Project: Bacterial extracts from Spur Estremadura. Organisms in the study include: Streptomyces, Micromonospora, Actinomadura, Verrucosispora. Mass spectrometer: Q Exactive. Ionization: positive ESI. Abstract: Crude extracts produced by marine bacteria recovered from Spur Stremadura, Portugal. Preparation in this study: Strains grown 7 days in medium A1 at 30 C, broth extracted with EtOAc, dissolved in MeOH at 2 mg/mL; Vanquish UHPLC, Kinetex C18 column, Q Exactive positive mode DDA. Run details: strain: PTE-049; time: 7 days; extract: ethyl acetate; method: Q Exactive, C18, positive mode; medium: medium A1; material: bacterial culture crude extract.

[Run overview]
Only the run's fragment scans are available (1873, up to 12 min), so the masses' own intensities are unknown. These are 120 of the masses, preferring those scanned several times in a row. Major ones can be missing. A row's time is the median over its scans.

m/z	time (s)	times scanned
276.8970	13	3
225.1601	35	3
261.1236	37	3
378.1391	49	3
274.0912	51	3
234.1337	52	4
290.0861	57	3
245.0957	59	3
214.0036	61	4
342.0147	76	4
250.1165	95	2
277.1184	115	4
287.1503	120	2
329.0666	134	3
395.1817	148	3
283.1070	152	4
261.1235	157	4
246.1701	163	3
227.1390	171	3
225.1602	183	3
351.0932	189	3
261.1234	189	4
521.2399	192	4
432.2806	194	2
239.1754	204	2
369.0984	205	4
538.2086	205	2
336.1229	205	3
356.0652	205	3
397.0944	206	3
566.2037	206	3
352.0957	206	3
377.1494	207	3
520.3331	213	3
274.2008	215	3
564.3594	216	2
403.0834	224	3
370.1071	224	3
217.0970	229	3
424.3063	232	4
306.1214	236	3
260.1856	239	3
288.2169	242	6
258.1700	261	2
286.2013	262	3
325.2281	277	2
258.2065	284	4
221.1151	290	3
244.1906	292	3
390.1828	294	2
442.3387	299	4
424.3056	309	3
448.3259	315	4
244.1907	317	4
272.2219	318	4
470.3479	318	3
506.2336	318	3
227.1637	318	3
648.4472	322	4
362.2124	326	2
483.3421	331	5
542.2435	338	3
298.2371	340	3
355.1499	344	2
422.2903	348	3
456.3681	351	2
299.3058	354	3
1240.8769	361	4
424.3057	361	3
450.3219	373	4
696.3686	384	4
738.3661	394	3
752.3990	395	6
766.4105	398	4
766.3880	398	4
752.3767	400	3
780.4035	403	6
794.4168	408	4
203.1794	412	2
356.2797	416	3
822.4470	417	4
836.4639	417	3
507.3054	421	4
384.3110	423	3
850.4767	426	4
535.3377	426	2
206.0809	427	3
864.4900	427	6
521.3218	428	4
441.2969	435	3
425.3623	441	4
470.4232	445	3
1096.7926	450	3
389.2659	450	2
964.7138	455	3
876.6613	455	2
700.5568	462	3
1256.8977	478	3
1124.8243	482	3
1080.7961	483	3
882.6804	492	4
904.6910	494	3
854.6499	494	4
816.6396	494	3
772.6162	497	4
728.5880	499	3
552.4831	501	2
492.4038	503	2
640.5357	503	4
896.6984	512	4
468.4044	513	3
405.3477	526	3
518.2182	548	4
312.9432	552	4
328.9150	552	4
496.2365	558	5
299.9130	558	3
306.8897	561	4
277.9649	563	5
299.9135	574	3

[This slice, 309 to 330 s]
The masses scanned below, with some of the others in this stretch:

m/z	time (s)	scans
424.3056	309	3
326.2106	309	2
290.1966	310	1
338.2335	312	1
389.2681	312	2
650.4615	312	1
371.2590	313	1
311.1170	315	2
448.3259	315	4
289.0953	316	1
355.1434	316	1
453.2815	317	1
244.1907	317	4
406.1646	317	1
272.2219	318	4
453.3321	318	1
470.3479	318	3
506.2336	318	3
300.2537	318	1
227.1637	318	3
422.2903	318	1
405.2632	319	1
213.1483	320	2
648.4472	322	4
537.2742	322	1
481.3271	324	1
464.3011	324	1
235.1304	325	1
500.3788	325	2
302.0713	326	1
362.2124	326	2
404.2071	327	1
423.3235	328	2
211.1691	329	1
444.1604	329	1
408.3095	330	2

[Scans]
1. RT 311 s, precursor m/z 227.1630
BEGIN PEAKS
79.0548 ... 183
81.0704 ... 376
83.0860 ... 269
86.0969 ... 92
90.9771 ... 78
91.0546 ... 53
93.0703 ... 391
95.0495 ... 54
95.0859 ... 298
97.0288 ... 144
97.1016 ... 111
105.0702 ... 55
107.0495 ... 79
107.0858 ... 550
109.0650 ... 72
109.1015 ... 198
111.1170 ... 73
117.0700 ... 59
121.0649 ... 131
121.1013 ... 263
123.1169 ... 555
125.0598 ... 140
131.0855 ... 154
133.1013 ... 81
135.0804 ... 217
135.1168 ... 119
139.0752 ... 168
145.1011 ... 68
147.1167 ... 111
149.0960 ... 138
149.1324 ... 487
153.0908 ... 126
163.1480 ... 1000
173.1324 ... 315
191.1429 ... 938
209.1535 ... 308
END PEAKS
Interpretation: Ion C13H23O3+, likely [M+H]+ of C13H22O3; structure open. Estimated probability 0.85.
Peak formulas, by exact mass: 79.0548 C6H7+; 81.0704 C6H9+; 83.0860 C6H11+; 91.0546 C7H7+; 93.0703 C7H9+; 95.0495 C6H7O+; 95.0859 C7H11+; 97.0288 C5H5O2+; 97.1016 C7H13+; 105.0702 C8H9+; 107.0495 C7H7O+; 107.0858 C8H11+; 109.0650 C7H9O+; 109.1015 C8H13+; 111.1170 C8H15+; 117.0700 C9H9+; 121.0649 C8H9O+; 121.1013 C9H13+; 123.1169 C9H15+; 125.0598 C7H9O2+; 131.0855 C10H11+; 133.1013 C10H13+; 135.1168 C10H15+ (C3H8O3 lost); 139.0752 C8H11O2+ (C5H12O lost); 145.1011 C11H13+; 147.1167 C11H15+; 149.0960 C10H13O+; 149.1324 C11H17+ (C2H6O3 lost); 153.0908 C9H13O2+ (C4H10O lost); 163.1480 C12H19+ (CH2O2 + H2O lost); 173.1324 C13H17+ (3 H2O lost); 191.1429 C13H19O+ (2 H2O lost); 209.1535 C13H21O2+ (H2O lost)

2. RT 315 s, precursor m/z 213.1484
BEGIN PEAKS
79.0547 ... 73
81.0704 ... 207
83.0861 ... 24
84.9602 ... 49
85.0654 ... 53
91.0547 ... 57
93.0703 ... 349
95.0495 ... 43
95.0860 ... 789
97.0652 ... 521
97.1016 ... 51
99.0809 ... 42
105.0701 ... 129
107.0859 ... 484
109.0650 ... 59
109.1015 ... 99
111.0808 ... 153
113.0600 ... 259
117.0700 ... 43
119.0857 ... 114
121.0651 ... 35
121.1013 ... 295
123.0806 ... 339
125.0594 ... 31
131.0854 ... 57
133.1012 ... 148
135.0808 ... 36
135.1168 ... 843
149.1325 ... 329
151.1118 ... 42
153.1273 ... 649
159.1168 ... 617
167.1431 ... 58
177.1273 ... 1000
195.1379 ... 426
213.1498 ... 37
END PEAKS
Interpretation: Composition C12H21O3+; not identified further. Estimated probability 0.99.
Peak formulas, by exact mass: 79.0547 C6H7+; 81.0704 C6H9+; 85.0654 C5H9O+; 91.0547 C7H7+; 93.0703 C7H9+; 95.0495 C6H7O+; 95.0860 C7H11+; 97.0652 C6H9O+; 97.1016 C7H13+; 99.0809 C6H11O+; 105.0701 C8H9+; 107.0859 C8H11+; 109.0650 C7H9O+; 109.1015 C8H13+; 111.0808 C7H11O+; 113.0600 C6H9O2+; 117.0700 C9H9+; 119.0857 C9H11+; 121.1013 C9H13+ (C3H8O3 lost); 123.0806 C8H11O+ (C4H10O2 lost); 131.0854 C10H11+; 133.1012 C10H13+; 135.1168 C10H15+ (C2H6O3 lost); 149.1325 C11H17+ (CH2O2 + H2O lost); 151.1118 C10H15O+ (C2H6O2 lost); 153.1273 C10H17O+ (C2H4O2 lost); 159.1168 C12H15+ (3 H2O lost); 167.1431 C11H19O+ (CH2O2 lost); 177.1273 C12H17O+ (2 H2O lost); 195.1379 C12H19O2+ (H2O lost); 213.1498 C12H21O3+ (precursor)

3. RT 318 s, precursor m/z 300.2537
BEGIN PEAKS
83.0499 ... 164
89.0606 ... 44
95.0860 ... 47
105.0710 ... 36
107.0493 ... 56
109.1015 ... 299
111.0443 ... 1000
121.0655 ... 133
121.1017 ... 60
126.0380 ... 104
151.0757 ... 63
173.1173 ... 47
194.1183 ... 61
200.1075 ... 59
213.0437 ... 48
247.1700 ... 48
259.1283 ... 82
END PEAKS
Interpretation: Ion formula probably C17H34NO3+. Estimated probability 0.79.
Peak formulas, by exact mass: 83.0499 C5H7O+; 95.0860 C7H11+; 107.0493 C7H7O+; 109.1015 C8H13+; 111.0443 C6H7O2+; 121.0655 C8H9O+; 121.1017 C9H13+; 151.0757 C9H11O2+; 173.1173 C9H17O3+

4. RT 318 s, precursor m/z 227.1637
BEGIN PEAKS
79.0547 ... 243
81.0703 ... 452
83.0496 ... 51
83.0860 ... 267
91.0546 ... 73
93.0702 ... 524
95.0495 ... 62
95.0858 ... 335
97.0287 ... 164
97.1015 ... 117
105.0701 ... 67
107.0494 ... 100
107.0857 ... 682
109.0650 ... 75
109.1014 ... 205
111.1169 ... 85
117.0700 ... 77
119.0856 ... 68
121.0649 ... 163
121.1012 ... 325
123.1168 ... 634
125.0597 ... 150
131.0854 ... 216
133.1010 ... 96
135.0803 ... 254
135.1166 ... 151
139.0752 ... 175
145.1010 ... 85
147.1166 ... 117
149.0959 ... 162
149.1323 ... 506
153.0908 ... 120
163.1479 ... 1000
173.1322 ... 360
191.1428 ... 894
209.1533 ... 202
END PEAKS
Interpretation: Composition C13H23O3+; not identified further. Estimated probability 1.00.
Peak formulas, by exact mass: 79.0547 C6H7+; 81.0703 C6H9+; 83.0496 C5H7O+; 83.0860 C6H11+; 91.0546 C7H7+; 93.0702 C7H9+; 95.0495 C6H7O+; 95.0858 C7H11+; 97.0287 C5H5O2+; 97.1015 C7H13+; 105.0701 C8H9+; 107.0494 C7H7O+; 107.0857 C8H11+; 109.0650 C7H9O+; 109.1014 C8H13+; 111.1169 C8H15+; 117.0700 C9H9+; 119.0856 C9H11+; 121.0649 C8H9O+; 121.1012 C9H13+; 123.1168 C9H15+; 125.0597 C7H9O2+; 131.0854 C10H11+; 133.1010 C10H13+; 135.1166 C10H15+ (C3H8O3 lost); 139.0752 C8H11O2+ (C5H12O lost); 145.1010 C11H13+; 147.1166 C11H15+; 149.0959 C10H13O+; 149.1323 C11H17+ (C2H6O3 lost); 153.0908 C9H13O2+ (C4H10O lost); 163.1479 C12H19+ (CH2O2 + H2O lost); 173.1322 C13H17+ (3 H2O lost); 191.1428 C13H19O+ (2 H2O lost); 209.1533 C13H21O2+ (H2O lost)

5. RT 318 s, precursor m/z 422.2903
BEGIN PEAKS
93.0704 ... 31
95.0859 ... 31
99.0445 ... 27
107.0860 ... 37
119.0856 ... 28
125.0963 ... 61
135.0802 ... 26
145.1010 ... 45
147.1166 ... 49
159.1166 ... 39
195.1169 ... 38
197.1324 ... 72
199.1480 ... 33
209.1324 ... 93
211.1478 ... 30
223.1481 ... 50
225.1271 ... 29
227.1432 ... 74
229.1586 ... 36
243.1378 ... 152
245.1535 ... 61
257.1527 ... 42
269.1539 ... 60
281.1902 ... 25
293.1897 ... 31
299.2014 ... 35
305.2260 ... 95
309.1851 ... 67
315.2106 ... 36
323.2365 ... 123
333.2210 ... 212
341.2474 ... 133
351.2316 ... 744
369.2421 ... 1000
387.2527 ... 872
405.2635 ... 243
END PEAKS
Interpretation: Tentatively 3a-7,12-diketo-cholanic-acid, CC(CCC(=O)O)C1CCC2C3C(=O)CC4CC(O)CCC4(C)C3CC(=O)C12C or a related isomer (C24H36O5, [M+NH4]+). Estimated probability 0.69.
Peak formulas, by exact mass: 125.0963 C8H13O+; 145.1010 C11H13+; 147.1166 C11H15+; 197.1324 C15H17+; 209.1324 C16H17+; 223.1481 C17H19+; 227.1432 C16H19O+; 245.1535 C16H21O2+; 305.2260 C23H29+; 309.1851 C21H25O2+; 323.2365 C23H31O+; 333.2210 C24H29O+; 341.2474 C23H33O2+; 351.2316 C24H31O2+; 369.2421 C24H33O3+ (2 H2O + NH3 lost); 387.2527 C24H35O4+ (H2O + NH3 lost); 405.2635 C24H37O5+ (NH3 lost)
Chance of each structure for C24H36O5 [M+NH4]+: 0.46 3a-7,12-diketo-cholanic-acid, CC(CCC(=O)O)C1CCC2C3C(=O)CC4CC(O)CCC4(C)C3CC(=O)C12C; 0.54 something else

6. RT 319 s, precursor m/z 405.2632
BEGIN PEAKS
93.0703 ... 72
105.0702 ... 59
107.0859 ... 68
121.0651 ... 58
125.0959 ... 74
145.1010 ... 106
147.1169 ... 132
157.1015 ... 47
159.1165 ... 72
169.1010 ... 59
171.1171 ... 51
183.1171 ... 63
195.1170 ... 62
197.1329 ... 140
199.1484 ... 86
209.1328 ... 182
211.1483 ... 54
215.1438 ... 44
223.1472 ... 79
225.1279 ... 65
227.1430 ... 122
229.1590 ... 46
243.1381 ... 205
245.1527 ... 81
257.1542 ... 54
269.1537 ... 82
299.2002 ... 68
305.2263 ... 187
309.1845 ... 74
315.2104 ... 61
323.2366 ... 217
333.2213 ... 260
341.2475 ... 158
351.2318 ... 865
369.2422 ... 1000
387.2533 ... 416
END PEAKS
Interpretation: Appears at about the same time as scan 5, and the two masses fit one molecule, C24H36O5, as [M+NH4]+ there and [M+H]+ here. That would make the ion C24H37O5+.
Peak formulas, by exact mass: 93.0703 C7H9+; 105.0702 C8H9+; 107.0859 C8H11+; 121.0651 C8H9O+; 125.0959 C8H13O+; 145.1010 C11H13+; 147.1169 C11H15+; 157.1015 C12H13+; 159.1165 C12H15+; 169.1010 C13H13+; 171.1171 C13H15+; 183.1171 C14H15+; 195.1170 C15H15+; 197.1329 C15H17+; 199.1484 C15H19+; 209.1328 C16H17+; 211.1483 C16H19+; 215.1438 C15H19O+; 227.1430 C16H19O+; 229.1590 C16H21O+; 243.1381 C16H19O2+; 245.1527 C16H21O2+; 257.1542 C17H21O2+; 299.2002 C20H27O2+; 305.2263 C23H29+; 309.1845 C21H25O2+; 315.2104 C24H27+; 323.2366 C23H31O+; 333.2213 C24H29O+; 341.2475 C23H33O2+ (CH2O2 + H2O lost); 351.2318 C24H31O2+ (3 H2O lost); 369.2422 C24H33O3+ (2 H2O lost); 387.2533 C24H35O4+ (H2O lost)

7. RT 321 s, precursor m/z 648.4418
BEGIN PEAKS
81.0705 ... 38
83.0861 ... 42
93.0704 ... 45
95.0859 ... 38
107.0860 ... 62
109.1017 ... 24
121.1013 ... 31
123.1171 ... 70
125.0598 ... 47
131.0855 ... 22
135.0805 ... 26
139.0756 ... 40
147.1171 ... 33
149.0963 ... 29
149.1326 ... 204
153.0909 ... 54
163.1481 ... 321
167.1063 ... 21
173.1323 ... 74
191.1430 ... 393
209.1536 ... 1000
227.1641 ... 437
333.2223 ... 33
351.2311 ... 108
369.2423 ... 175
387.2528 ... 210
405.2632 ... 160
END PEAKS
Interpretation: Small ions: 173.1323 C13H17+, 163.1481 C12H19+, 149.1326 C11H17+, 123.1171 C9H15+, 107.0860 C8H11+.

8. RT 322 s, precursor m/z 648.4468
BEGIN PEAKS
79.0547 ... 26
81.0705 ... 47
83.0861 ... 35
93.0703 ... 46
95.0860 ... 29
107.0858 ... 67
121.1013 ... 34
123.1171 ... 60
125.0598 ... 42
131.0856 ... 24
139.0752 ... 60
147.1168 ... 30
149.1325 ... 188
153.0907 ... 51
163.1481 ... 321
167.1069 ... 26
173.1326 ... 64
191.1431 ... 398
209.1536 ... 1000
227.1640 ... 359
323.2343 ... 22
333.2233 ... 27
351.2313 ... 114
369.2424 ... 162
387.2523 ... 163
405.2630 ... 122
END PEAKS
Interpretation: Ion formula probably C37H62NO8+. Estimated probability 0.51.
Peak formulas, by exact mass: 81.0705 C6H9+; 93.0703 C7H9+; 107.0858 C8H11+; 123.1171 C9H15+; 125.0598 C7H9O2+; 139.0752 C8H11O2+; 149.1325 C11H17+; 153.0907 C9H13O2+; 163.1481 C12H19+; 173.1326 C13H17+; 191.1431 C13H19O+; 209.1536 C13H21O2+; 227.1640 C13H23O3+; 351.2313 C24H31O2+; 369.2424 C24H33O3+; 387.2523 C24H35O4+; 405.2630 C24H37O5+

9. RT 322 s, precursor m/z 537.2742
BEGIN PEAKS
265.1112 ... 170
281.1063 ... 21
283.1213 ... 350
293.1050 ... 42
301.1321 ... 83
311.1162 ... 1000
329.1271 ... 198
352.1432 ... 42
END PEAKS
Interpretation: Ranked ion formulas (unconfirmed): C26H41N4O6S+, score 0.11.

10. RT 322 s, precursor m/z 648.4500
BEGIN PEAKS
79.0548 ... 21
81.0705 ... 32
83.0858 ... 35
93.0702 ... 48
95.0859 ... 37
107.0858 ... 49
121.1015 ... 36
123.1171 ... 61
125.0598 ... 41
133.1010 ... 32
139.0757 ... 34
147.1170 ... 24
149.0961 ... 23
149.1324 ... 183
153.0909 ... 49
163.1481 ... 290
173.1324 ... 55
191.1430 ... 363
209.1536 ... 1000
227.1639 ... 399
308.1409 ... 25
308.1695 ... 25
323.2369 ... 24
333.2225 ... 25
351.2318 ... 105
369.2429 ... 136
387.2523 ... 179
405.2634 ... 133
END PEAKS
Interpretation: Ion formula probably C37H62NO8+. Estimated probability 0.51.
Peak formulas, by exact mass: 93.0702 C7H9+; 107.0858 C8H11+; 123.1171 C9H15+; 125.0598 C7H9O2+; 149.1324 C11H17+; 153.0909 C9H13O2+; 163.1481 C12H19+; 173.1324 C13H17+; 191.1430 C13H19O+; 209.1536 C13H21O2+; 227.1639 C13H23O3+; 351.2318 C24H31O2+; 369.2429 C24H33O3+; 387.2523 C24H35O4+; 405.2634 C24H37O5+

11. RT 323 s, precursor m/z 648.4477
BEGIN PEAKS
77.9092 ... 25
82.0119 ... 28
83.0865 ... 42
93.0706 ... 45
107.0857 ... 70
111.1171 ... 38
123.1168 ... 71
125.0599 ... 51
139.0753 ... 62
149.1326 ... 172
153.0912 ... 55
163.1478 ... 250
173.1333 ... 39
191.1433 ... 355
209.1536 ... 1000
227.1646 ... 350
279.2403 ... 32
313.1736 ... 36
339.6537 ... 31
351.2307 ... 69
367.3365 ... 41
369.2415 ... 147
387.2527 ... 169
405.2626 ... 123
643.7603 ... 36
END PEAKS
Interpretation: Ion formula probably C37H62NO8+. Estimated probability 0.51.
Peak formulas, by exact mass: 83.0865 C6H11+; 93.0706 C7H9+; 107.0857 C8H11+; 123.1168 C9H15+; 125.0599 C7H9O2+; 139.0753 C8H11O2+; 149.1326 C11H17+; 153.0912 C9H13O2+; 163.1478 C12H19+; 191.1433 C13H19O+; 209.1536 C13H21O2+; 227.1646 C13H23O3+; 351.2307 C24H31O2+; 367.3365 C27H43+; 369.2415 C24H33O3+; 387.2527 C24H35O4+; 405.2626 C24H37O5+

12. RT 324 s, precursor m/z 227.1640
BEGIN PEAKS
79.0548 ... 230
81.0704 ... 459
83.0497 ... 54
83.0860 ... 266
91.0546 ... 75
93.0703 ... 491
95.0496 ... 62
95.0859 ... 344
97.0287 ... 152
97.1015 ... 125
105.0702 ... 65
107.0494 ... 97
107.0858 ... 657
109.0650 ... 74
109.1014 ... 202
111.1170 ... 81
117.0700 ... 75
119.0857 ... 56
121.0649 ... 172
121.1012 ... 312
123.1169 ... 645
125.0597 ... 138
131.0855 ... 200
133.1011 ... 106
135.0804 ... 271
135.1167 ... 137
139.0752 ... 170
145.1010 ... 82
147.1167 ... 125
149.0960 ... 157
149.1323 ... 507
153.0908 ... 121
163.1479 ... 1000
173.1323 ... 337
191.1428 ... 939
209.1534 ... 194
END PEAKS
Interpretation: Composition C13H23O3+; not identified further. Estimated probability 1.00.
Peak formulas, by exact mass: 79.0548 C6H7+; 81.0704 C6H9+; 83.0497 C5H7O+; 83.0860 C6H11+; 91.0546 C7H7+; 93.0703 C7H9+; 95.0496 C6H7O+; 95.0859 C7H11+; 97.0287 C5H5O2+; 97.1015 C7H13+; 105.0702 C8H9+; 107.0494 C7H7O+; 107.0858 C8H11+; 109.0650 C7H9O+; 109.1014 C8H13+; 111.1170 C8H15+; 117.0700 C9H9+; 119.0857 C9H11+; 121.0649 C8H9O+; 121.1012 C9H13+; 123.1169 C9H15+; 125.0597 C7H9O2+; 131.0855 C10H11+; 133.1011 C10H13+; 135.1167 C10H15+ (C3H8O3 lost); 139.0752 C8H11O2+ (C5H12O lost); 145.1010 C11H13+; 147.1167 C11H15+; 149.0960 C10H13O+; 149.1323 C11H17+ (C2H6O3 lost); 153.0908 C9H13O2+ (C4H10O lost); 163.1479 C12H19+ (CH2O2 + H2O lost); 173.1323 C13H17+ (3 H2O lost); 191.1428 C13H19O+ (2 H2O lost); 209.1534 C13H21O2+ (H2O lost)

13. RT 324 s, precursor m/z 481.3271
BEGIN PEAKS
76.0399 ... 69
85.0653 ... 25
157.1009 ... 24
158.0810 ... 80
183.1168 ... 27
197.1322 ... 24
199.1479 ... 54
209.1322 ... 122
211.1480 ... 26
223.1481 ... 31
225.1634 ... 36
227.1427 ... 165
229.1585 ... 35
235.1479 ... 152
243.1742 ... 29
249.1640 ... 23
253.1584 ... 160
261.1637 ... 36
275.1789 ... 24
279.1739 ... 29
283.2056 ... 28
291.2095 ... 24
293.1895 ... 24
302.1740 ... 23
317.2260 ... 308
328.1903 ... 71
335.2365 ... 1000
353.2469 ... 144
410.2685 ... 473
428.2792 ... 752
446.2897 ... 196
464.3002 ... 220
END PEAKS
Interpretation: [M+NH4]+ of C26H41NO6; best candidate, uncertain: 7-oxo-glycodeoxycholate, CC(CCC(=O)NCC(=O)O)C1CCC2C3C(=O)CC4CC(O)CCC4(C)C3CC(O)C12C. Estimated probability 0.60. Class: Steroids and steroid derivatives.
Peak formulas, by exact mass: 76.0399 C2H6NO2+; 158.0810 C7H12NO3+; 199.1479 C15H19+; 209.1322 C16H17+; 227.1427 C16H19O+; 235.1479 C18H19+; 253.1584 C18H21O+; 317.2260 C24H29+; 335.2365 C24H31O+; 353.2469 C24H33O2+; 410.2685 C26H36NO3+; 428.2792 C26H38NO4+ (2 H2O + NH3 lost); 446.2897 C26H40NO5+ (H2O + NH3 lost); 464.3002 C26H42NO6+ (NH3 lost)
Chance of each structure for C26H41NO6 [M+NH4]+: 0.60 7-oxo-glycodeoxycholate, CC(CCC(=O)NCC(=O)O)C1CCC2C3C(=O)CC4CC(O)CCC4(C)C3CC(O)C12C; 0.40 something else

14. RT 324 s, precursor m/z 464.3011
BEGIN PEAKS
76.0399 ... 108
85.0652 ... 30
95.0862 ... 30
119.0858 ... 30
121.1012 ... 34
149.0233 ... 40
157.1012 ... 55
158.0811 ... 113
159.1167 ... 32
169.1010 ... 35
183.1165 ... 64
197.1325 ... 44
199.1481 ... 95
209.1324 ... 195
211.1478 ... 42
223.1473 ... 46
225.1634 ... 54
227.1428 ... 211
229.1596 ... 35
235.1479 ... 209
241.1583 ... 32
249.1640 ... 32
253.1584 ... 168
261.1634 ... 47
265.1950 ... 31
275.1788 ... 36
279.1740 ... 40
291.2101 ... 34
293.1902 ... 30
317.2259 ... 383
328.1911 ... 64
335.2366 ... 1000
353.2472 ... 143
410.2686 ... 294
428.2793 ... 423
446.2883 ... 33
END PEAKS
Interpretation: Comes out with scan 13, and together they fit one molecule, C26H41NO6, as [M+NH4]+ there and [M+H]+ here. So this ion is probably C26H42NO6+.
Peak formulas, by exact mass: 76.0399 C2H6NO2+; 119.0858 C9H11+; 157.1012 C12H13+; 158.0811 C7H12NO3+; 159.1167 C12H15+; 169.1010 C13H13+; 183.1165 C14H15+; 197.1325 C15H17+; 199.1481 C15H19+; 209.1324 C16H17+; 211.1478 C16H19+; 223.1473 C17H19+; 225.1634 C17H21+; 227.1428 C16H19O+; 229.1596 C16H21O+; 235.1479 C18H19+; 241.1583 C17H21O+; 253.1584 C18H21O+; 317.2259 C24H29+; 335.2366 C24H31O+; 353.2472 C24H33O2+; 410.2686 C26H36NO3+ (3 H2O lost); 428.2793 C26H38NO4+ (2 H2O lost); 446.2883 C26H40NO5+ (H2O lost)

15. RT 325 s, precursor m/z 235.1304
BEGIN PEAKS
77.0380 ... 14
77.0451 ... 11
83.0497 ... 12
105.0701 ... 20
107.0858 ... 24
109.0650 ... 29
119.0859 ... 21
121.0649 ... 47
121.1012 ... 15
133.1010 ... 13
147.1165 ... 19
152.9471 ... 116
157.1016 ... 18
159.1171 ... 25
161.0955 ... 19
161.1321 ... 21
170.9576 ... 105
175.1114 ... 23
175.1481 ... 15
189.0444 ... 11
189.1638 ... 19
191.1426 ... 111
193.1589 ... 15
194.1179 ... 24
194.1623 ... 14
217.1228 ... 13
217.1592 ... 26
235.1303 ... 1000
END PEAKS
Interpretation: Composition C12H20NaO3+; not identified further. This ion alone may not settle the call.

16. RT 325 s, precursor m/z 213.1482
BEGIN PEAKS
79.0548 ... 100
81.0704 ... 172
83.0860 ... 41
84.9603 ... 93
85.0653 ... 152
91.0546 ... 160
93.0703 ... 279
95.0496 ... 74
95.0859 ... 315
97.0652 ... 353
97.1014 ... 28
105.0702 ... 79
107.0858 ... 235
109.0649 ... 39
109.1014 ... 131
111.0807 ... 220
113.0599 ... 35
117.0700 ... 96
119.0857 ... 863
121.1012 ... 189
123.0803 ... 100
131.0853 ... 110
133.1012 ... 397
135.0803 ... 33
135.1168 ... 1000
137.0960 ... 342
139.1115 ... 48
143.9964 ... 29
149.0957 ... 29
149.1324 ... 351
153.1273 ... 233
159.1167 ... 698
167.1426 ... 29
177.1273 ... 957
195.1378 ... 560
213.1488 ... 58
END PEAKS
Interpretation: Ion C12H21O3+, likely [M+H]+ of C12H20O3; structure open. Estimated probability 0.88.
Peak formulas, by exact mass: 79.0548 C6H7+; 81.0704 C6H9+; 83.0860 C6H11+; 85.0653 C5H9O+; 91.0546 C7H7+; 93.0703 C7H9+; 95.0496 C6H7O+; 95.0859 C7H11+; 97.0652 C6H9O+; 105.0702 C8H9+; 107.0858 C8H11+; 109.1014 C8H13+; 111.0807 C7H11O+; 117.0700 C9H9+; 119.0857 C9H11+; 121.1012 C9H13+ (C3H8O3 lost); 123.0803 C8H11O+ (C4H10O2 lost); 131.0853 C10H11+; 133.1012 C10H13+; 135.1168 C10H15+ (C2H6O3 lost); 137.0960 C9H13O+ (C3H8O2 lost); 139.1115 C9H15O+ (C3H6O2 lost); 149.1324 C11H17+ (CH2O2 + H2O lost); 153.1273 C10H17O+ (C2H4O2 lost); 159.1167 C12H15+ (3 H2O lost); 177.1273 C12H17O+ (2 H2O lost); 195.1378 C12H19O2+ (H2O lost); 213.1488 C12H21O3+ (precursor)

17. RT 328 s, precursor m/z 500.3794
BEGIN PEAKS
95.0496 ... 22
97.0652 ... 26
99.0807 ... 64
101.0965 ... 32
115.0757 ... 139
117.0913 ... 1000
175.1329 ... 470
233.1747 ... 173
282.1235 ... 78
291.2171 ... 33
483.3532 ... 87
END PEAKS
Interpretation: Likely PPG (8), CC(O)COC(C)COC(C)COC(C)COC(C)COC(C)COC(C)COC(C)CO (C24H50O9, [M+NH4]+). Estimated probability 0.77.
Peak formulas, by exact mass: 99.0807 C6H11O+; 115.0757 C6H11O2+; 117.0913 C6H13O2+; 175.1329 C9H19O3+; 233.1747 C12H25O4+; 483.3532 C24H51O9+ (NH3 lost)
Chance of each structure for C24H50O9 [M+NH4]+: 0.77 PPG (8), CC(O)COC(C)COC(C)COC(C)COC(C)COC(C)COC(C)COC(C)CO; 0.05 OCCCOCCCOCCCOCCCOCCCOCCCOCCCOCCCO; 0.04 CC(O)COC(C)COC(C)COC(C)COCC(C)OCC(C)OCC(C)OCC(C)O; 0.14 something else

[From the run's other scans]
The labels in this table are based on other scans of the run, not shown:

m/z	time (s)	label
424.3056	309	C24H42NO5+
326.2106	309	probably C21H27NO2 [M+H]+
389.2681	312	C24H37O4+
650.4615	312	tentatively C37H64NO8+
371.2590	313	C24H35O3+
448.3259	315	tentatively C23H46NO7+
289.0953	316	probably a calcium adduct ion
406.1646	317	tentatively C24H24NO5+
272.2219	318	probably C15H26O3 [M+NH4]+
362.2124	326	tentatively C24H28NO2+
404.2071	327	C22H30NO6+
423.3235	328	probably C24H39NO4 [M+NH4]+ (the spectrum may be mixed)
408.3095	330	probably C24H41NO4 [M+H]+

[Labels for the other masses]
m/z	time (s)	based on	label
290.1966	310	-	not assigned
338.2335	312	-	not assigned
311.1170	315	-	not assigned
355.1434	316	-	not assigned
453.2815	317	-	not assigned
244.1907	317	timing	probably [M+NH4]+ of the molecule that gives 227.1637 (C13H22O3)
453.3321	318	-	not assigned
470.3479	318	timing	probably [2M+NH4]+ of the molecule that gives 227.1637 (C13H22O3)
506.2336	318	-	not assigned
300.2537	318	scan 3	tentatively C17H34NO3+
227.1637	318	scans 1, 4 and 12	probably C13H22O3 [M+H]+
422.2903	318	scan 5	tentatively 3a-7,12-diketo-cholanic-acid or an isomer, C24H36O5 [M+NH4]+
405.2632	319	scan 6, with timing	probably [M+H]+ of the molecule that gives 422.2903 (tentatively 3a-7,12-diketo-cholanic-acid or an isomer)
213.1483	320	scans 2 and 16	probably C12H20O3 [M+H]+
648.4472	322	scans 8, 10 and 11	tentatively C37H62NO8+
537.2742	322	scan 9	not assigned
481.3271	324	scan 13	tentatively 7-oxo-glycodeoxycholate, C26H41NO6 [M+NH4]+
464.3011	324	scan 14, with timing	probably [M+H]+ of the molecule that gives 481.3271 (tentatively 7-oxo-glycodeoxycholate)
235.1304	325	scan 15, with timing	probably [M+Na]+ of the molecule that gives 213.1483 (C12H20O3)
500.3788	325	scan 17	likely PPG (8), C24H50O9 [M+NH4]+, usually a lab contaminant
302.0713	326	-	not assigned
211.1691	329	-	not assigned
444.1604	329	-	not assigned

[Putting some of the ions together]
- At 318 s, 3 masses probably come from one molecule, C13H22O3: 227.1637 [M+H]+, 244.1907 [M+NH4]+ and 470.3479 [2M+NH4]+.
- At 318 s, 2 masses probably come from one molecule, tentatively 3a-7,12-diketo-cholanic-acid or an isomer (C24H36O5): 422.2903 [M+NH4]+ and 405.2632 [M+H]+.
- At 320 s, 2 masses probably come from one molecule, C12H20O3: 213.1483 [M+H]+ and 235.1304 [M+Na]+.
- At 324 s, 2 masses probably come from one molecule, tentatively 7-oxo-glycodeoxycholate (C26H41NO6): 481.3271 [M+NH4]+ and 464.3011 [M+H]+.